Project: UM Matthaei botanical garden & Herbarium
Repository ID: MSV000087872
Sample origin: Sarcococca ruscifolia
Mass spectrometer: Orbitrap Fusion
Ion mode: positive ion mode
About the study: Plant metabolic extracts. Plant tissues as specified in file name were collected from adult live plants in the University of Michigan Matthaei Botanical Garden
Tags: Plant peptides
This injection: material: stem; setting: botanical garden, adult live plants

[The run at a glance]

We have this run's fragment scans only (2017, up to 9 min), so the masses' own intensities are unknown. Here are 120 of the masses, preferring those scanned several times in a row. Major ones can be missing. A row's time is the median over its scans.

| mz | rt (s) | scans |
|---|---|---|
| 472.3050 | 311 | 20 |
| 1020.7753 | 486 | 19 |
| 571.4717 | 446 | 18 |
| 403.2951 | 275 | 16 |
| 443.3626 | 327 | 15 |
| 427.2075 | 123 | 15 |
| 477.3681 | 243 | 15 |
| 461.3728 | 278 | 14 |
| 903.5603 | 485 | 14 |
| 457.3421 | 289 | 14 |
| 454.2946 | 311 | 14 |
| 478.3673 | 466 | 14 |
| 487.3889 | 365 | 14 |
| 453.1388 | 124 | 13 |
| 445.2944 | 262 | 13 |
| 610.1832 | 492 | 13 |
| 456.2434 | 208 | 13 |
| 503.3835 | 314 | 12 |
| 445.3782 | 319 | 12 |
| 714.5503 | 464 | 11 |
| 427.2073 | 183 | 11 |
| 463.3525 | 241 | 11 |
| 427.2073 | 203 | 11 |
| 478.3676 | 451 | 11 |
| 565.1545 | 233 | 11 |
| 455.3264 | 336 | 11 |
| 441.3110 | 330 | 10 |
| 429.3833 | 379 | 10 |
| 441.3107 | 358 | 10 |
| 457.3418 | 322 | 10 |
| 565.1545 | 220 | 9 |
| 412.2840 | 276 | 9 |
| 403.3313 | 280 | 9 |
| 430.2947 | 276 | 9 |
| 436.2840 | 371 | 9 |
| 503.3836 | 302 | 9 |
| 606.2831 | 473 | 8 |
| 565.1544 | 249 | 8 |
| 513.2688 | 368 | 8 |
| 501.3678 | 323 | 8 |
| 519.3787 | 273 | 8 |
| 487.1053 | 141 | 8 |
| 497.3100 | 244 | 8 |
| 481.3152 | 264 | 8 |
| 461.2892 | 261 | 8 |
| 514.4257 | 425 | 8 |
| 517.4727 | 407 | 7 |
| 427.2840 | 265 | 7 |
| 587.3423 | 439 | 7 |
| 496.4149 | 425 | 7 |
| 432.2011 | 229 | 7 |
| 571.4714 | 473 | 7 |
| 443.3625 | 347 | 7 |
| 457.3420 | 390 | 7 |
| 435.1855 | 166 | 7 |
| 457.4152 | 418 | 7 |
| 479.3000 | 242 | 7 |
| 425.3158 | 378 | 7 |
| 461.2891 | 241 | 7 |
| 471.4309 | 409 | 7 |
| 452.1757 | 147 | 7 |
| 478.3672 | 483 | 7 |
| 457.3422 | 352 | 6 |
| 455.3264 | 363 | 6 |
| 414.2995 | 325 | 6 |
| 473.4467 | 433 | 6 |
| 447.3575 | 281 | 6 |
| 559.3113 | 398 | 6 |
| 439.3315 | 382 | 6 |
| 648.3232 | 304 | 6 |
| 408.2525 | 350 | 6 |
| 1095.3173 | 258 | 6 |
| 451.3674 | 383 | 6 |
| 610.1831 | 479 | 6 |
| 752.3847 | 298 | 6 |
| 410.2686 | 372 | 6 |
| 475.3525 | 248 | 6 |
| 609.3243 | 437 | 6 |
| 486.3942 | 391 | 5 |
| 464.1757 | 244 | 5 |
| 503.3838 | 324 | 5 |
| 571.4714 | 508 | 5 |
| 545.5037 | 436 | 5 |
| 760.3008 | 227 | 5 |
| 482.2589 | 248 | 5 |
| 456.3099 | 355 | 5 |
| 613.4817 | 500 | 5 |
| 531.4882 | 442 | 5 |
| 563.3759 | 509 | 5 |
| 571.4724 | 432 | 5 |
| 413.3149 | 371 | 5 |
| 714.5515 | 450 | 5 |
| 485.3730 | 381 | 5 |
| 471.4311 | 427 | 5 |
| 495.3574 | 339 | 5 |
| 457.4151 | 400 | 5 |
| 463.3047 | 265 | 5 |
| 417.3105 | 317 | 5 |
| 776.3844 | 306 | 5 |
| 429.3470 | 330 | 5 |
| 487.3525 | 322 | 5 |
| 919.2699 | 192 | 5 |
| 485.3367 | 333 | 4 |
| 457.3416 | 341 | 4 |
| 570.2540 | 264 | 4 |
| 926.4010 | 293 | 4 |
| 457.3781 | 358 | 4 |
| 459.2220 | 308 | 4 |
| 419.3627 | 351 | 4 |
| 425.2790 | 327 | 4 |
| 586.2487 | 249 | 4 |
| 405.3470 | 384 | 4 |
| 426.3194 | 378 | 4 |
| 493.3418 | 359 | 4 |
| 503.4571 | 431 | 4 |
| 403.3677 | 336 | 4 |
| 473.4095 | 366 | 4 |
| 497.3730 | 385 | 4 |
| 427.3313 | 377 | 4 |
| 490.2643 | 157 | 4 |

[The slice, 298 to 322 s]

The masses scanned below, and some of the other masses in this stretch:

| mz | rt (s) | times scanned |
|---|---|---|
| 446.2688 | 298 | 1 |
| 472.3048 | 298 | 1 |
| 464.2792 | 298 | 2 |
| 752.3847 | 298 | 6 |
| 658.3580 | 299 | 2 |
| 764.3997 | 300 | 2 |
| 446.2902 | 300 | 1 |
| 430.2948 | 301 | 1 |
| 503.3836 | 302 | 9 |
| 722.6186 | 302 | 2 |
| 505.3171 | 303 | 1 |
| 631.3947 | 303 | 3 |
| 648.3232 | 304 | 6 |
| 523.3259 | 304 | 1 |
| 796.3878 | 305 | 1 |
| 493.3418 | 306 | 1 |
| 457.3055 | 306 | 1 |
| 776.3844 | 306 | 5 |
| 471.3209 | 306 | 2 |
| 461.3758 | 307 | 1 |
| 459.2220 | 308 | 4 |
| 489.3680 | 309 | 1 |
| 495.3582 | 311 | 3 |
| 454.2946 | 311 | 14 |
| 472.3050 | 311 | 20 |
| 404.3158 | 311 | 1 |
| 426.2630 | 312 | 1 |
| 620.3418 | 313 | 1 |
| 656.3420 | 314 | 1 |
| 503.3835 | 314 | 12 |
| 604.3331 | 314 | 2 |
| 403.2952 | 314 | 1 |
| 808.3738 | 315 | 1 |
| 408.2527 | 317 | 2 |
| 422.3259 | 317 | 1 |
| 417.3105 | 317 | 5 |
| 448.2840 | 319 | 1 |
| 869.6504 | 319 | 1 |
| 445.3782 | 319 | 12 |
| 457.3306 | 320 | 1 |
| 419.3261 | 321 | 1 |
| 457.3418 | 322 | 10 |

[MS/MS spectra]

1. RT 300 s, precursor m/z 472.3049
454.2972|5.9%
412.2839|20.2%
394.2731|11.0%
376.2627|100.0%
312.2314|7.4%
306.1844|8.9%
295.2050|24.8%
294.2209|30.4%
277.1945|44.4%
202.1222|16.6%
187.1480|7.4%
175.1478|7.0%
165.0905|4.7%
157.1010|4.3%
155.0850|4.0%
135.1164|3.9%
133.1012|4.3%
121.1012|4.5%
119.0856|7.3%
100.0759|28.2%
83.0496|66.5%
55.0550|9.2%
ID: Ion formula C28H42NO5+; adduct and structure open.
Peak formulas, by exact mass: 55.0550 = C4H7+; 83.0496 = C5H7O+; 100.0759 = C5H10NO+; 119.0856 = C9H11+; 121.1012 = C9H13+; 133.1012 = C10H13+; 157.1010 = C12H13+; 165.0905 = C10H13O2+; 175.1478 = C13H19+; 187.1480 = C14H19+; 202.1222 = C13H16NO+; 277.1945 = C21H25+; 294.2209 = C21H28N+; 295.2050 = C21H27O+; 312.2314 = C21H30NO+; 376.2627 = C26H34NO+; 394.2731 = C26H36NO2+ loss of C2H6O3; 412.2839 = C26H38NO3+ loss of C2H4O2

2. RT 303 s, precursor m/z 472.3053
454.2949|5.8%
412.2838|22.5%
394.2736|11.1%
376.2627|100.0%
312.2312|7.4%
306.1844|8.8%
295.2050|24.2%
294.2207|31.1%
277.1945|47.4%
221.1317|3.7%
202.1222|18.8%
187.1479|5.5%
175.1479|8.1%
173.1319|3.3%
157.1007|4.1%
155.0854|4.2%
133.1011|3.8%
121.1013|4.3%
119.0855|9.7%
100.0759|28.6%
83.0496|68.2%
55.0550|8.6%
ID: Ion formula C28H42NO5+; adduct and structure open.
Peak formulas, by exact mass: 55.0550 = C4H7+; 83.0496 = C5H7O+; 100.0759 = C5H10NO+; 119.0855 = C9H11+; 121.1013 = C9H13+; 155.0854 = C12H11+; 157.1007 = C12H13+; 175.1479 = C13H19+; 187.1479 = C14H19+; 202.1222 = C13H16NO+; 277.1945 = C21H25+; 294.2207 = C21H28N+; 295.2050 = C21H27O+; 312.2312 = C21H30NO+; 376.2627 = C26H34NO+; 394.2736 = C26H36NO2+ loss of C2H6O3; 412.2838 = C26H38NO3+ loss of C2H4O2; 454.2949 = C28H40NO4+ loss of H2O

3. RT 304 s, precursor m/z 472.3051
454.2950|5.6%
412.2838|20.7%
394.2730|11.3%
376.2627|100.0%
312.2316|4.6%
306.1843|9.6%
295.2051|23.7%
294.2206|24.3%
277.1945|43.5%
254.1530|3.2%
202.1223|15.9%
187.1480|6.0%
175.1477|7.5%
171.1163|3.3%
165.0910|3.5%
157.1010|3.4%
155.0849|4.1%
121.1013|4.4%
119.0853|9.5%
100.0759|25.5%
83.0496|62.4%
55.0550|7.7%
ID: Ion formula C28H42NO5+; adduct and structure open.
Peak formulas, by exact mass: 55.0550 = C4H7+; 83.0496 = C5H7O+; 100.0759 = C5H10NO+; 119.0853 = C9H11+; 121.1013 = C9H13+; 155.0849 = C12H11+; 175.1477 = C13H19+; 187.1480 = C14H19+; 202.1223 = C13H16NO+; 277.1945 = C21H25+; 294.2206 = C21H28N+; 295.2051 = C21H27O+; 312.2316 = C21H30NO+; 376.2627 = C26H34NO+; 394.2730 = C26H36NO2+ loss of C2H6O3; 412.2838 = C26H38NO3+ loss of C2H4O2; 454.2950 = C28H40NO4+ loss of H2O

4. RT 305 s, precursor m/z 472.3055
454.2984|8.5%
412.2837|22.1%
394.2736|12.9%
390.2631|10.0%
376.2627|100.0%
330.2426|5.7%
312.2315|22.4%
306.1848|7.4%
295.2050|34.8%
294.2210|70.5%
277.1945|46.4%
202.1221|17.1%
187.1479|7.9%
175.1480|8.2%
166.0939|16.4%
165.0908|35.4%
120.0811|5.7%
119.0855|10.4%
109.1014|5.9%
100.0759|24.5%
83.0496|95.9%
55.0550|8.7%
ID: Ion formula C28H42NO5+; adduct and structure open.
Peak formulas, by exact mass: 55.0550 = C4H7+; 83.0496 = C5H7O+; 100.0759 = C5H10NO+; 109.1014 = C8H13+; 119.0855 = C9H11+; 120.0811 = C8H10N+; 165.0908 = C10H13O2+; 175.1480 = C13H19+; 187.1479 = C14H19+; 202.1221 = C13H16NO+; 277.1945 = C21H25+; 294.2210 = C21H28N+; 295.2050 = C21H27O+; 312.2315 = C21H30NO+; 330.2426 = C21H32NO2+; 376.2627 = C26H34NO+; 390.2631 = C23H36NO4+ loss of C5H6O; 394.2736 = C26H36NO2+ loss of C2H6O3; 412.2837 = C26H38NO3+ loss of C2H4O2

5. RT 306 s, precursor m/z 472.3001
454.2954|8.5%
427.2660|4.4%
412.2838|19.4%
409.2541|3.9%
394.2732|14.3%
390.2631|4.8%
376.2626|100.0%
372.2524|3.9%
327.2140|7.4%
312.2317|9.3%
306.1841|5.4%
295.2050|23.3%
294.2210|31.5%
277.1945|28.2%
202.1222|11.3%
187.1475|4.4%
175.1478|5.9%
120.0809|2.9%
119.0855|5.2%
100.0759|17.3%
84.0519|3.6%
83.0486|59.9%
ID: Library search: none. Formula: undetermined. Low-mass fragments fit 119.0855 C9H11+, 100.0759 C5H10NO+.

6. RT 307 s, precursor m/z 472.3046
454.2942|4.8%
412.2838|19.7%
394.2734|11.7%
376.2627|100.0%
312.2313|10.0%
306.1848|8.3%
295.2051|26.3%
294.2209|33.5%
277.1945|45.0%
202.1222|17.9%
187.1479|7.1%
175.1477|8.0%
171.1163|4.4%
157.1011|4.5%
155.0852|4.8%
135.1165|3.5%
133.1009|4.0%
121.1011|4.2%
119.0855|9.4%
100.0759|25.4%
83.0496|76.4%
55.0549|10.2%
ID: Ion formula C28H42NO5+; adduct and structure open.
Peak formulas, by exact mass: 55.0549 = C4H7+; 83.0496 = C5H7O+; 100.0759 = C5H10NO+; 119.0855 = C9H11+; 121.1011 = C9H13+; 155.0852 = C12H11+; 157.1011 = C12H13+; 171.1163 = C13H15+; 175.1477 = C13H19+; 187.1479 = C14H19+; 202.1222 = C13H16NO+; 277.1945 = C21H25+; 294.2209 = C21H28N+; 295.2051 = C21H27O+; 312.2313 = C21H30NO+; 376.2627 = C26H34NO+; 394.2734 = C26H36NO2+ loss of C2H6O3; 412.2838 = C26H38NO3+ loss of C2H4O2; 454.2942 = C28H40NO4+ loss of H2O

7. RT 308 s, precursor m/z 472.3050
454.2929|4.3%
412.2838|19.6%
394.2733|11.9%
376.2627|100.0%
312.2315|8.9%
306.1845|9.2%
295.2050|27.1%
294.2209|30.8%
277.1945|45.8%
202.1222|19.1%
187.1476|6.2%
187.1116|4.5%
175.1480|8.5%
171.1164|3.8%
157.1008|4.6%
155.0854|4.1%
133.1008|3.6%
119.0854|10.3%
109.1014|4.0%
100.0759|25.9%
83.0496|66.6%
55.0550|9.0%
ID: Ion formula C28H42NO5+; adduct and structure open.
Peak formulas, by exact mass: 55.0550 = C4H7+; 83.0496 = C5H7O+; 100.0759 = C5H10NO+; 109.1014 = C8H13+; 119.0854 = C9H11+; 155.0854 = C12H11+; 157.1008 = C12H13+; 175.1480 = C13H19+; 187.1116 = C13H15O+; 187.1476 = C14H19+; 202.1222 = C13H16NO+; 277.1945 = C21H25+; 294.2209 = C21H28N+; 295.2050 = C21H27O+; 312.2315 = C21H30NO+; 376.2627 = C26H34NO+; 394.2733 = C26H36NO2+ loss of C2H6O3; 412.2838 = C26H38NO3+ loss of C2H4O2

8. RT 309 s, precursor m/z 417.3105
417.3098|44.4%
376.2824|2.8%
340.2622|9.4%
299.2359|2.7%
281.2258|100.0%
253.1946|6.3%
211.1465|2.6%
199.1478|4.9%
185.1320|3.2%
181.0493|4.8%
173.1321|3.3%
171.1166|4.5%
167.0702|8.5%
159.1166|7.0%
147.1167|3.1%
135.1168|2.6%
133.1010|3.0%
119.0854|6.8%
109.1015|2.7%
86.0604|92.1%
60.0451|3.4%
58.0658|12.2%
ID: Ion formula probably C25H41N2O3+. Likely class: Steroids and steroid derivatives.
Peak formulas, by exact mass: 58.0658 = C3H8N+; 86.0604 = C4H8NO+; 119.0854 = C9H11+; 159.1166 = C12H15+; 167.0702 = C9H11O3+; 171.1166 = C13H15+; 199.1478 = C15H19+; 253.1946 = C19H25+; 281.2258 = C21H29+; 417.3098 = C25H41N2O3+ (precursor)

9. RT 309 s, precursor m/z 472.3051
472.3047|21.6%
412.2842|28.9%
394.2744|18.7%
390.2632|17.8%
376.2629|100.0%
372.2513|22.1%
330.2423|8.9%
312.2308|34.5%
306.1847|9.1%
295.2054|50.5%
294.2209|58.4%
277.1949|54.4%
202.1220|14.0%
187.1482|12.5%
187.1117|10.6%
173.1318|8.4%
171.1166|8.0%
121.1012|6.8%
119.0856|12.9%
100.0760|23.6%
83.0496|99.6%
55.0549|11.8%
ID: Ion formula C28H42NO5+; adduct and structure open.
Peak formulas, by exact mass: 55.0549 = C4H7+; 83.0496 = C5H7O+; 100.0760 = C5H10NO+; 119.0856 = C9H11+; 121.1012 = C9H13+; 171.1166 = C13H15+; 173.1318 = C13H17+; 187.1117 = C13H15O+; 187.1482 = C14H19+; 202.1220 = C13H16NO+; 277.1949 = C21H25+; 294.2209 = C21H28N+; 295.2054 = C21H27O+; 330.2423 = C21H32NO2+; 376.2629 = C26H34NO+; 390.2632 = C23H36NO4+ loss of C5H6O; 394.2744 = C26H36NO2+ loss of C2H6O3; 412.2842 = C26H38NO3+ loss of C2H4O2; 472.3047 = C28H42NO5+ (precursor)

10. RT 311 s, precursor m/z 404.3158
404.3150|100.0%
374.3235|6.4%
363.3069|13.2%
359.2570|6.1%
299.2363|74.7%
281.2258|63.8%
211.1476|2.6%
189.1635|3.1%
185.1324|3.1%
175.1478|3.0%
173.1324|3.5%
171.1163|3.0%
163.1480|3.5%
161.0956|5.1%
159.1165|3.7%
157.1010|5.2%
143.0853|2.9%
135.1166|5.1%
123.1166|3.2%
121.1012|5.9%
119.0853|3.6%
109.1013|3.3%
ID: Ion formula probably C25H42NO3+.

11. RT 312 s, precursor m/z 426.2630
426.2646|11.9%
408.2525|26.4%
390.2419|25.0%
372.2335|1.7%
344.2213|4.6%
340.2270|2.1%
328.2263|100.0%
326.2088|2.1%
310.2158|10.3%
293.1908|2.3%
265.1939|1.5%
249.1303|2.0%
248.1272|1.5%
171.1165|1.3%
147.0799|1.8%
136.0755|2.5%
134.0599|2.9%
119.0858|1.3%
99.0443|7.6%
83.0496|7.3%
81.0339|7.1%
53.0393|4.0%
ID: Ion formula C26H36NO4+; adduct and structure open.
Peak formulas, by exact mass: 81.0339 = C5H5O+; 83.0496 = C5H7O+; 99.0443 = C5H7O2+; 310.2158 = C21H28NO+; 328.2263 = C21H30NO2+ loss of C5H6O2; 344.2213 = C21H30NO3+ loss of C5H6O; 390.2419 = C26H32NO2+ loss of 2 H2O; 408.2525 = C26H34NO3+ loss of H2O; 426.2646 = C26H36NO4+ (precursor)

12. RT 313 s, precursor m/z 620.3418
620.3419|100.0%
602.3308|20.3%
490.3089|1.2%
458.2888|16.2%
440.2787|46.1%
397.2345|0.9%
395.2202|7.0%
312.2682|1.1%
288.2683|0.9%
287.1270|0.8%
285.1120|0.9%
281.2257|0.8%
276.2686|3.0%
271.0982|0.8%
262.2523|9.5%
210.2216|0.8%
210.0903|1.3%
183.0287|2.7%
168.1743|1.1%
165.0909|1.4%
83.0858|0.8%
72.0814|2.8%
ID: Ion C33H50NO10+, likely [M+H]+ of C33H49NO10; structure open.
Peak formulas, by exact mass: 72.0814 = C4H10N+; 183.0287 = C8H7O5+; 262.2523 = C18H32N+; 276.2686 = C19H34N+; 440.2787 = C27H38NO4+; 458.2888 = C27H40NO5+; 602.3308 = C33H48NO9+ loss of H2O; 620.3419 = C33H50NO10+ (precursor)

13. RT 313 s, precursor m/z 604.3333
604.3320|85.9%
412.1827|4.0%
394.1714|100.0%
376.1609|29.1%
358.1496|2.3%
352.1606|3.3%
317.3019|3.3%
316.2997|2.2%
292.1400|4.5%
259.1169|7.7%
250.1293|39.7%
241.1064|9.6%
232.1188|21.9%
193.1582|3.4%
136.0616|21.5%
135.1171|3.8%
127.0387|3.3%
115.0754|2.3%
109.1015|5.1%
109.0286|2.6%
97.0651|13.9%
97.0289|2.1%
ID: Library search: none. Candidate ion formulas, none certain: C30H46N5O8+ 0.19. Low-mass fragments fit 136.0616 C5H6N5+, 109.1015 C8H13+, 97.0651 C6H9O+. Possible markers: 136.0616 (protonated adenine).

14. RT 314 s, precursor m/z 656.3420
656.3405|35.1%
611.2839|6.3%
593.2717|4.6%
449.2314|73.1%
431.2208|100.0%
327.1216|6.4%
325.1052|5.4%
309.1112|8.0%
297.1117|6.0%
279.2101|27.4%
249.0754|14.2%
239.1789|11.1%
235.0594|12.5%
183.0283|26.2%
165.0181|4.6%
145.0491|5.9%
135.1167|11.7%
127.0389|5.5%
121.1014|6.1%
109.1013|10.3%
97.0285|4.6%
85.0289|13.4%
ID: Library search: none. Candidate ion formulas, none certain: C36H50NO10+ 0.66. Under C36H50NO10+: peaks explained: 611.2839 C34H43O10+, 449.2314 C28H33O5+, 431.2208 C28H31O4+, 327.1216 C19H19O5+, 309.1112 C19H17O4+, 297.1117 C18H17O4+, 279.2101 C21H27+, 249.0754 C13H13O5+, 239.1789 C18H23+, 235.0594 C12H11O5+, 183.0283 C8H7O5+, 165.0181 C8H5O4+, 145.0491 C6H9O4+, 135.1167 C10H15+, 127.0389 C6H7O3+, 121.1014 C9H13+, 109.1013 C8H13+, 97.0285 C5H5O2+, 85.0289 C4H5O2+.

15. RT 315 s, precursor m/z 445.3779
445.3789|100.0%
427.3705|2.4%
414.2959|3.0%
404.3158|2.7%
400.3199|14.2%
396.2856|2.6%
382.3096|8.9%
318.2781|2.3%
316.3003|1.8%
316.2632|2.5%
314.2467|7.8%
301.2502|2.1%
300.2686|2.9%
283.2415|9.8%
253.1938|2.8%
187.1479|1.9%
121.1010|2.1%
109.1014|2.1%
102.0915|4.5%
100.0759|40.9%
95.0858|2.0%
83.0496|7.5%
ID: Ion C28H49N2O2+, likely [M+H]+ of C28H48N2O2; structure open. Likely class: Steroids and steroid derivatives.
Peak formulas, by exact mass: 83.0496 = C5H7O+; 95.0858 = C7H11+; 100.0759 = C5H10NO+; 102.0915 = C5H12NO+; 109.1014 = C8H13+; 121.1010 = C9H13+; 187.1479 = C14H19+; 283.2415 = C21H31+; 300.2686 = C21H34N+; 314.2467 = C21H32NO+; 316.2632 = C21H34NO+; 316.3003 = C22H38N+; 318.2781 = C21H36NO+; 382.3096 = C26H40NO+; 400.3199 = C26H42NO2+ loss of C2H7N; 445.3789 = C28H49N2O2+ (precursor)

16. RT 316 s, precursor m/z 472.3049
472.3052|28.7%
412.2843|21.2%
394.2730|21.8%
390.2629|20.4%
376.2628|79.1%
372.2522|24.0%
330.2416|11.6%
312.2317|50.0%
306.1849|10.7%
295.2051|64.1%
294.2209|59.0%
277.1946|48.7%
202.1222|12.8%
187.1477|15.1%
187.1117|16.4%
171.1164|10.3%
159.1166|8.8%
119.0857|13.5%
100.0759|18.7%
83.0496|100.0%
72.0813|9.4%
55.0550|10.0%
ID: Ion formula C28H42NO5+; adduct and structure open.
Peak formulas, by exact mass: 55.0550 = C4H7+; 72.0813 = C4H10N+; 83.0496 = C5H7O+; 100.0759 = C5H10NO+; 119.0857 = C9H11+; 159.1166 = C12H15+; 171.1164 = C13H15+; 187.1117 = C13H15O+; 187.1477 = C14H19+; 202.1222 = C13H16NO+; 277.1946 = C21H25+; 294.2209 = C21H28N+; 295.2051 = C21H27O+; 312.2317 = C21H30NO+; 330.2416 = C21H32NO2+; 372.2522 = C23H34NO3+; 376.2628 = C26H34NO+; 390.2629 = C23H36NO4+ loss of C5H6O; 394.2730 = C26H36NO2+ loss of C2H6O3; 412.2843 = C26H38NO3+ loss of C2H4O2; 472.3052 = C28H42NO5+ (precursor)

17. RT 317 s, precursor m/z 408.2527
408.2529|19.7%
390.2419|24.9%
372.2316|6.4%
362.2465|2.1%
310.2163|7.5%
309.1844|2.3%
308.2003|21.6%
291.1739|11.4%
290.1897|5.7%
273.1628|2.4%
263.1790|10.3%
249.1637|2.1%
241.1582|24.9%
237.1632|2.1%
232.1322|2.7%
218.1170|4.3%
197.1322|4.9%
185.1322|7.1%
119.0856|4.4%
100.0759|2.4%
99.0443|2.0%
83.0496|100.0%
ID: Ion formula C26H34NO3+; adduct and structure open.
Peak formulas, by exact mass: 83.0496 = C5H7O+; 119.0856 = C9H11+; 185.1322 = C14H17+; 197.1322 = C15H17+; 218.1170 = C13H16NO2+; 241.1582 = C17H21O+; 263.1790 = C20H23+; 290.1897 = C21H24N+; 291.1739 = C21H23O+; 308.2003 = C21H26NO+; 310.2163 = C21H28NO+ loss of C5H6O2; 372.2316 = C26H30NO+ loss of 2 H2O; 390.2419 = C26H32NO2+ loss of H2O; 408.2529 = C26H34NO3+ (precursor)

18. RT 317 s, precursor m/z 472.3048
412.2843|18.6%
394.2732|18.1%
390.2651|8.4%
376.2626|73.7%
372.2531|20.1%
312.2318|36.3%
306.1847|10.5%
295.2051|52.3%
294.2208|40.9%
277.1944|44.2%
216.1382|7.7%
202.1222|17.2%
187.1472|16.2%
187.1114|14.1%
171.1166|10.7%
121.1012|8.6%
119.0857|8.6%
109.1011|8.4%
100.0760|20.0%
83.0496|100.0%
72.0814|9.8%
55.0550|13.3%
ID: Ion formula C28H42NO5+; adduct and structure open.
Peak formulas, by exact mass: 55.0550 = C4H7+; 72.0814 = C4H10N+; 83.0496 = C5H7O+; 100.0760 = C5H10NO+; 109.1011 = C8H13+; 119.0857 = C9H11+; 121.1012 = C9H13+; 171.1166 = C13H15+; 187.1114 = C13H15O+; 187.1472 = C14H19+; 202.1222 = C13H16NO+; 216.1382 = C14H18NO+; 277.1944 = C21H25+; 294.2208 = C21H28N+; 295.2051 = C21H27O+; 312.2318 = C21H30NO+; 372.2531 = C23H34NO3+; 376.2626 = C26H34NO+; 394.2732 = C26H36NO2+ loss of C2H6O3; 412.2843 = C26H38NO3+ loss of C2H4O2

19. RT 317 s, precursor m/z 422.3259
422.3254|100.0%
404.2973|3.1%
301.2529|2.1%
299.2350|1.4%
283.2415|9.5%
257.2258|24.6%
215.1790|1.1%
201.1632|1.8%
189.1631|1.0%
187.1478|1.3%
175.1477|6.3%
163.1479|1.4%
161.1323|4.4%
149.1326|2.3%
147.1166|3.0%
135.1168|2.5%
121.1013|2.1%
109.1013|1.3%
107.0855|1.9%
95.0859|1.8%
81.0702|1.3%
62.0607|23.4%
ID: Ion formula C25H44NO4+; adduct and structure open. Likely class: Steroids and steroid derivatives.
Peak formulas, by exact mass: 62.0607 = C2H8NO+; 81.0702 = C6H9+; 95.0859 = C7H11+; 107.0855 = C8H11+; 109.1013 = C8H13+; 121.1013 = C9H13+; 135.1168 = C10H15+; 147.1166 = C11H15+; 149.1326 = C11H17+; 161.1323 = C12H17+; 163.1479 = C12H19+; 175.1477 = C13H19+; 187.1478 = C14H19+; 189.1631 = C14H21+; 201.1632 = C15H21+; 215.1790 = C16H23+; 257.2258 = C19H29+; 301.2529 = C21H33O+; 422.3254 = C25H44NO4+ (precursor)

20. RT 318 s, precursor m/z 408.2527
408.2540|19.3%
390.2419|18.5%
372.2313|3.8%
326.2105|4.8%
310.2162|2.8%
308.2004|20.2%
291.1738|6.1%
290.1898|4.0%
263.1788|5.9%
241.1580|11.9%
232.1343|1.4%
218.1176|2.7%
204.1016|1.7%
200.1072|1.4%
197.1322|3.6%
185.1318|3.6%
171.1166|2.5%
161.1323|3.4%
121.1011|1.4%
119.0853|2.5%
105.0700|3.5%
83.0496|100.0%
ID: Ion formula C26H34NO3+; adduct and structure open.
Peak formulas, by exact mass: 83.0496 = C5H7O+; 241.1580 = C17H21O+; 263.1788 = C20H23+; 291.1738 = C21H23O+; 308.2004 = C21H26NO+; 326.2105 = C21H28NO2+ loss of C5H6O; 390.2419 = C26H32NO2+ loss of H2O; 408.2540 = C26H34NO3+ (precursor)

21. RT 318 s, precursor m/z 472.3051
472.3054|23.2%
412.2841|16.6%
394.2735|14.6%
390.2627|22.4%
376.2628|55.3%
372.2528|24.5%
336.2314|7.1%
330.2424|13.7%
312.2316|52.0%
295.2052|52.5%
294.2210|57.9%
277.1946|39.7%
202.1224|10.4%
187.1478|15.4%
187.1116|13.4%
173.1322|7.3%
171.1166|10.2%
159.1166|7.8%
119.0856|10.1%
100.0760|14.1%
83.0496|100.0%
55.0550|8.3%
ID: Ion formula C28H42NO5+; adduct and structure open.
Peak formulas, by exact mass: 55.0550 = C4H7+; 83.0496 = C5H7O+; 100.0760 = C5H10NO+; 119.0856 = C9H11+; 159.1166 = C12H15+; 171.1166 = C13H15+; 173.1322 = C13H17+; 187.1116 = C13H15O+; 187.1478 = C14H19+; 202.1224 = C13H16NO+; 277.1946 = C21H25+; 294.2210 = C21H28N+; 295.2052 = C21H27O+; 312.2316 = C21H30NO+; 330.2424 = C21H32NO2+; 336.2314 = C23H30NO+; 372.2528 = C23H34NO3+; 376.2628 = C26H34NO+; 390.2627 = C23H36NO4+ loss of C5H6O; 394.2735 = C26H36NO2+ loss of C2H6O3; 412.2841 = C26H38NO3+ loss of C2H4O2; 472.3054 = C28H42NO5+ (precursor)

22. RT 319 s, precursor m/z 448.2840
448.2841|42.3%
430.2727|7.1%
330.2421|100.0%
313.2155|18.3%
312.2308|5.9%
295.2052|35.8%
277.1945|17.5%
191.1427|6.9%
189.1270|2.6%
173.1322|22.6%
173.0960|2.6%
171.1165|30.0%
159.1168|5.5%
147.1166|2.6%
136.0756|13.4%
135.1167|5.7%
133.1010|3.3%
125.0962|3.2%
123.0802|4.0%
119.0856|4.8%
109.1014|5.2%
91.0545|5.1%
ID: Ion formula C29H38NO3+; adduct and structure open.
Peak formulas, by exact mass: 91.0545 = C7H7+; 109.1014 = C8H13+; 119.0856 = C9H11+; 135.1167 = C10H15+; 136.0756 = C8H10NO+; 159.1168 = C12H15+; 171.1165 = C13H15+; 173.1322 = C13H17+; 191.1427 = C13H19O+; 277.1945 = C21H25+; 295.2052 = C21H27O+; 313.2155 = C21H29O2+; 330.2421 = C21H32NO2+; 430.2727 = C29H36NO2+ loss of H2O; 448.2841 = C29H38NO3+ (precursor)

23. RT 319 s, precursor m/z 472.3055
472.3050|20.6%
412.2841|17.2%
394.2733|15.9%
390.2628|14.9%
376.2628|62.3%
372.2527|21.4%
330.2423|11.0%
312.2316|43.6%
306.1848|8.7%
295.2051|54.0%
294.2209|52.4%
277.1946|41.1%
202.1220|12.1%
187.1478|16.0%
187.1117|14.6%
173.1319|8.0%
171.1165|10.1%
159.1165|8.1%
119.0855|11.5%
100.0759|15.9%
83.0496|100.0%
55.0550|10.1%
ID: Ion formula C28H42NO5+; adduct and structure open.
Peak formulas, by exact mass: 55.0550 = C4H7+; 83.0496 = C5H7O+; 100.0759 = C5H10NO+; 119.0855 = C9H11+; 159.1165 = C12H15+; 171.1165 = C13H15+; 173.1319 = C13H17+; 187.1117 = C13H15O+; 187.1478 = C14H19+; 202.1220 = C13H16NO+; 277.1946 = C21H25+; 294.2209 = C21H28N+; 295.2051 = C21H27O+; 312.2316 = C21H30NO+; 330.2423 = C21H32NO2+; 372.2527 = C23H34NO3+; 376.2628 = C26H34NO+; 390.2628 = C23H36NO4+ loss of C5H6O; 394.2733 = C26H36NO2+ loss of C2H6O3; 412.2841 = C26H38NO3+ loss of C2H4O2; 472.3050 = C28H42NO5+ (precursor)

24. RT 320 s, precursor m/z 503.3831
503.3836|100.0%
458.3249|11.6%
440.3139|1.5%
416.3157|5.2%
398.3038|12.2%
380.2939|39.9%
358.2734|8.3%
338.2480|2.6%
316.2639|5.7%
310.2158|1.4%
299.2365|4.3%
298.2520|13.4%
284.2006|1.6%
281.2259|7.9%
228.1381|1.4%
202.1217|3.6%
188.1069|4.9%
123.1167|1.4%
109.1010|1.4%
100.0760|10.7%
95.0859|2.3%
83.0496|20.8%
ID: Ion formula C30H51N2O4+; adduct and structure open. Likely class: Steroids and steroid derivatives.
Peak formulas, by exact mass: 83.0496 = C5H7O+; 95.0859 = C7H11+; 100.0760 = C5H10NO+; 188.1069 = C12H14NO+; 202.1217 = C13H16NO+; 281.2259 = C21H29+; 298.2520 = C21H32N+; 299.2365 = C21H31O+; 316.2639 = C21H34NO+; 358.2734 = C23H36NO2+; 416.3157 = C26H42NO3+ loss of C4H9NO; 503.3836 = C30H51N2O4+ (precursor)

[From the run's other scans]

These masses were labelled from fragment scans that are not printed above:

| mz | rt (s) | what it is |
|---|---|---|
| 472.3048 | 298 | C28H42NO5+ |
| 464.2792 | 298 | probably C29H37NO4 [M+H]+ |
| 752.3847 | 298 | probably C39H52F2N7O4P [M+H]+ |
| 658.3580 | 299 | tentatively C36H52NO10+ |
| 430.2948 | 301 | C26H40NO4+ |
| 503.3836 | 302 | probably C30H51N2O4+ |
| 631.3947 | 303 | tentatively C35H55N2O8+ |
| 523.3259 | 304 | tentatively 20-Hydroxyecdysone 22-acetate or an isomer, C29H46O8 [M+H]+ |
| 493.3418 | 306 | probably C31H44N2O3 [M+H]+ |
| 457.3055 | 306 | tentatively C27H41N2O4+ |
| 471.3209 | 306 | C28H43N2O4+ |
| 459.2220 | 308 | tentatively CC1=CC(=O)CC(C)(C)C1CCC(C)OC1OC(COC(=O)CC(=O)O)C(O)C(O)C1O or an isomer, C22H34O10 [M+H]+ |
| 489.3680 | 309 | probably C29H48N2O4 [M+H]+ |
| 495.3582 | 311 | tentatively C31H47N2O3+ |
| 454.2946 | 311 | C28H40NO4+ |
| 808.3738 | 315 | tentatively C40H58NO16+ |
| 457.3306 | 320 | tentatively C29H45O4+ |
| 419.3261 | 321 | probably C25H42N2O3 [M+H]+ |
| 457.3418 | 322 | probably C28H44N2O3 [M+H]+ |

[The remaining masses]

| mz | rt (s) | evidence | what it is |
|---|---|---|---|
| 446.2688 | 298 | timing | probably [M+H-H2O]+ of the molecule that gives 464.2792 (C29H37NO4) |
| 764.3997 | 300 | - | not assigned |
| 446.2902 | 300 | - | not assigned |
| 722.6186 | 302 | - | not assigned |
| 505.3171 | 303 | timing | probably [M+H-H2O]+ of the molecule that gives 523.3259 (tentatively 20-Hydroxyecdysone 22-acetate or an isomer) |
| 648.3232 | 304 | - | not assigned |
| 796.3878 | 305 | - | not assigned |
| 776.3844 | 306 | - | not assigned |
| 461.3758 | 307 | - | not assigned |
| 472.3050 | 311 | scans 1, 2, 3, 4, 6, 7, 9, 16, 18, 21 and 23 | C28H42NO5+ |
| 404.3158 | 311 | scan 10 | tentatively C25H42NO3+ |
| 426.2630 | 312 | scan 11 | C26H36NO4+ |
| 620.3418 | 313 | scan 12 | probably C33H49NO10 [M+H]+ |
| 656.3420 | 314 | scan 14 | not assigned |
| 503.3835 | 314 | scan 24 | C30H51N2O4+ |
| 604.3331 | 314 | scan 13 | not assigned |
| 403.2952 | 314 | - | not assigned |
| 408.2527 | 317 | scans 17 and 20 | C26H34NO3+ |
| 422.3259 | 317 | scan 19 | C25H44NO4+ |
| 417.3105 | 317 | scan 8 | tentatively C25H41N2O3+ |
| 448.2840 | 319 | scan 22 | C29H38NO3+ |
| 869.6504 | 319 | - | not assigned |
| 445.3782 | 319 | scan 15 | probably C28H48N2O2 [M+H]+ |

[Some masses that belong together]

- At 298 s, 2 masses probably come from one molecule, C29H37NO4: 464.2792 [M+H]+ and 446.2688 [M+H-H2O]+.
- At 304 s, 2 masses probably come from one molecule, tentatively 20-Hydroxyecdysone 22-acetate or an isomer (C29H46O8): 523.3259 [M+H]+ and 505.3171 [M+H-H2O]+.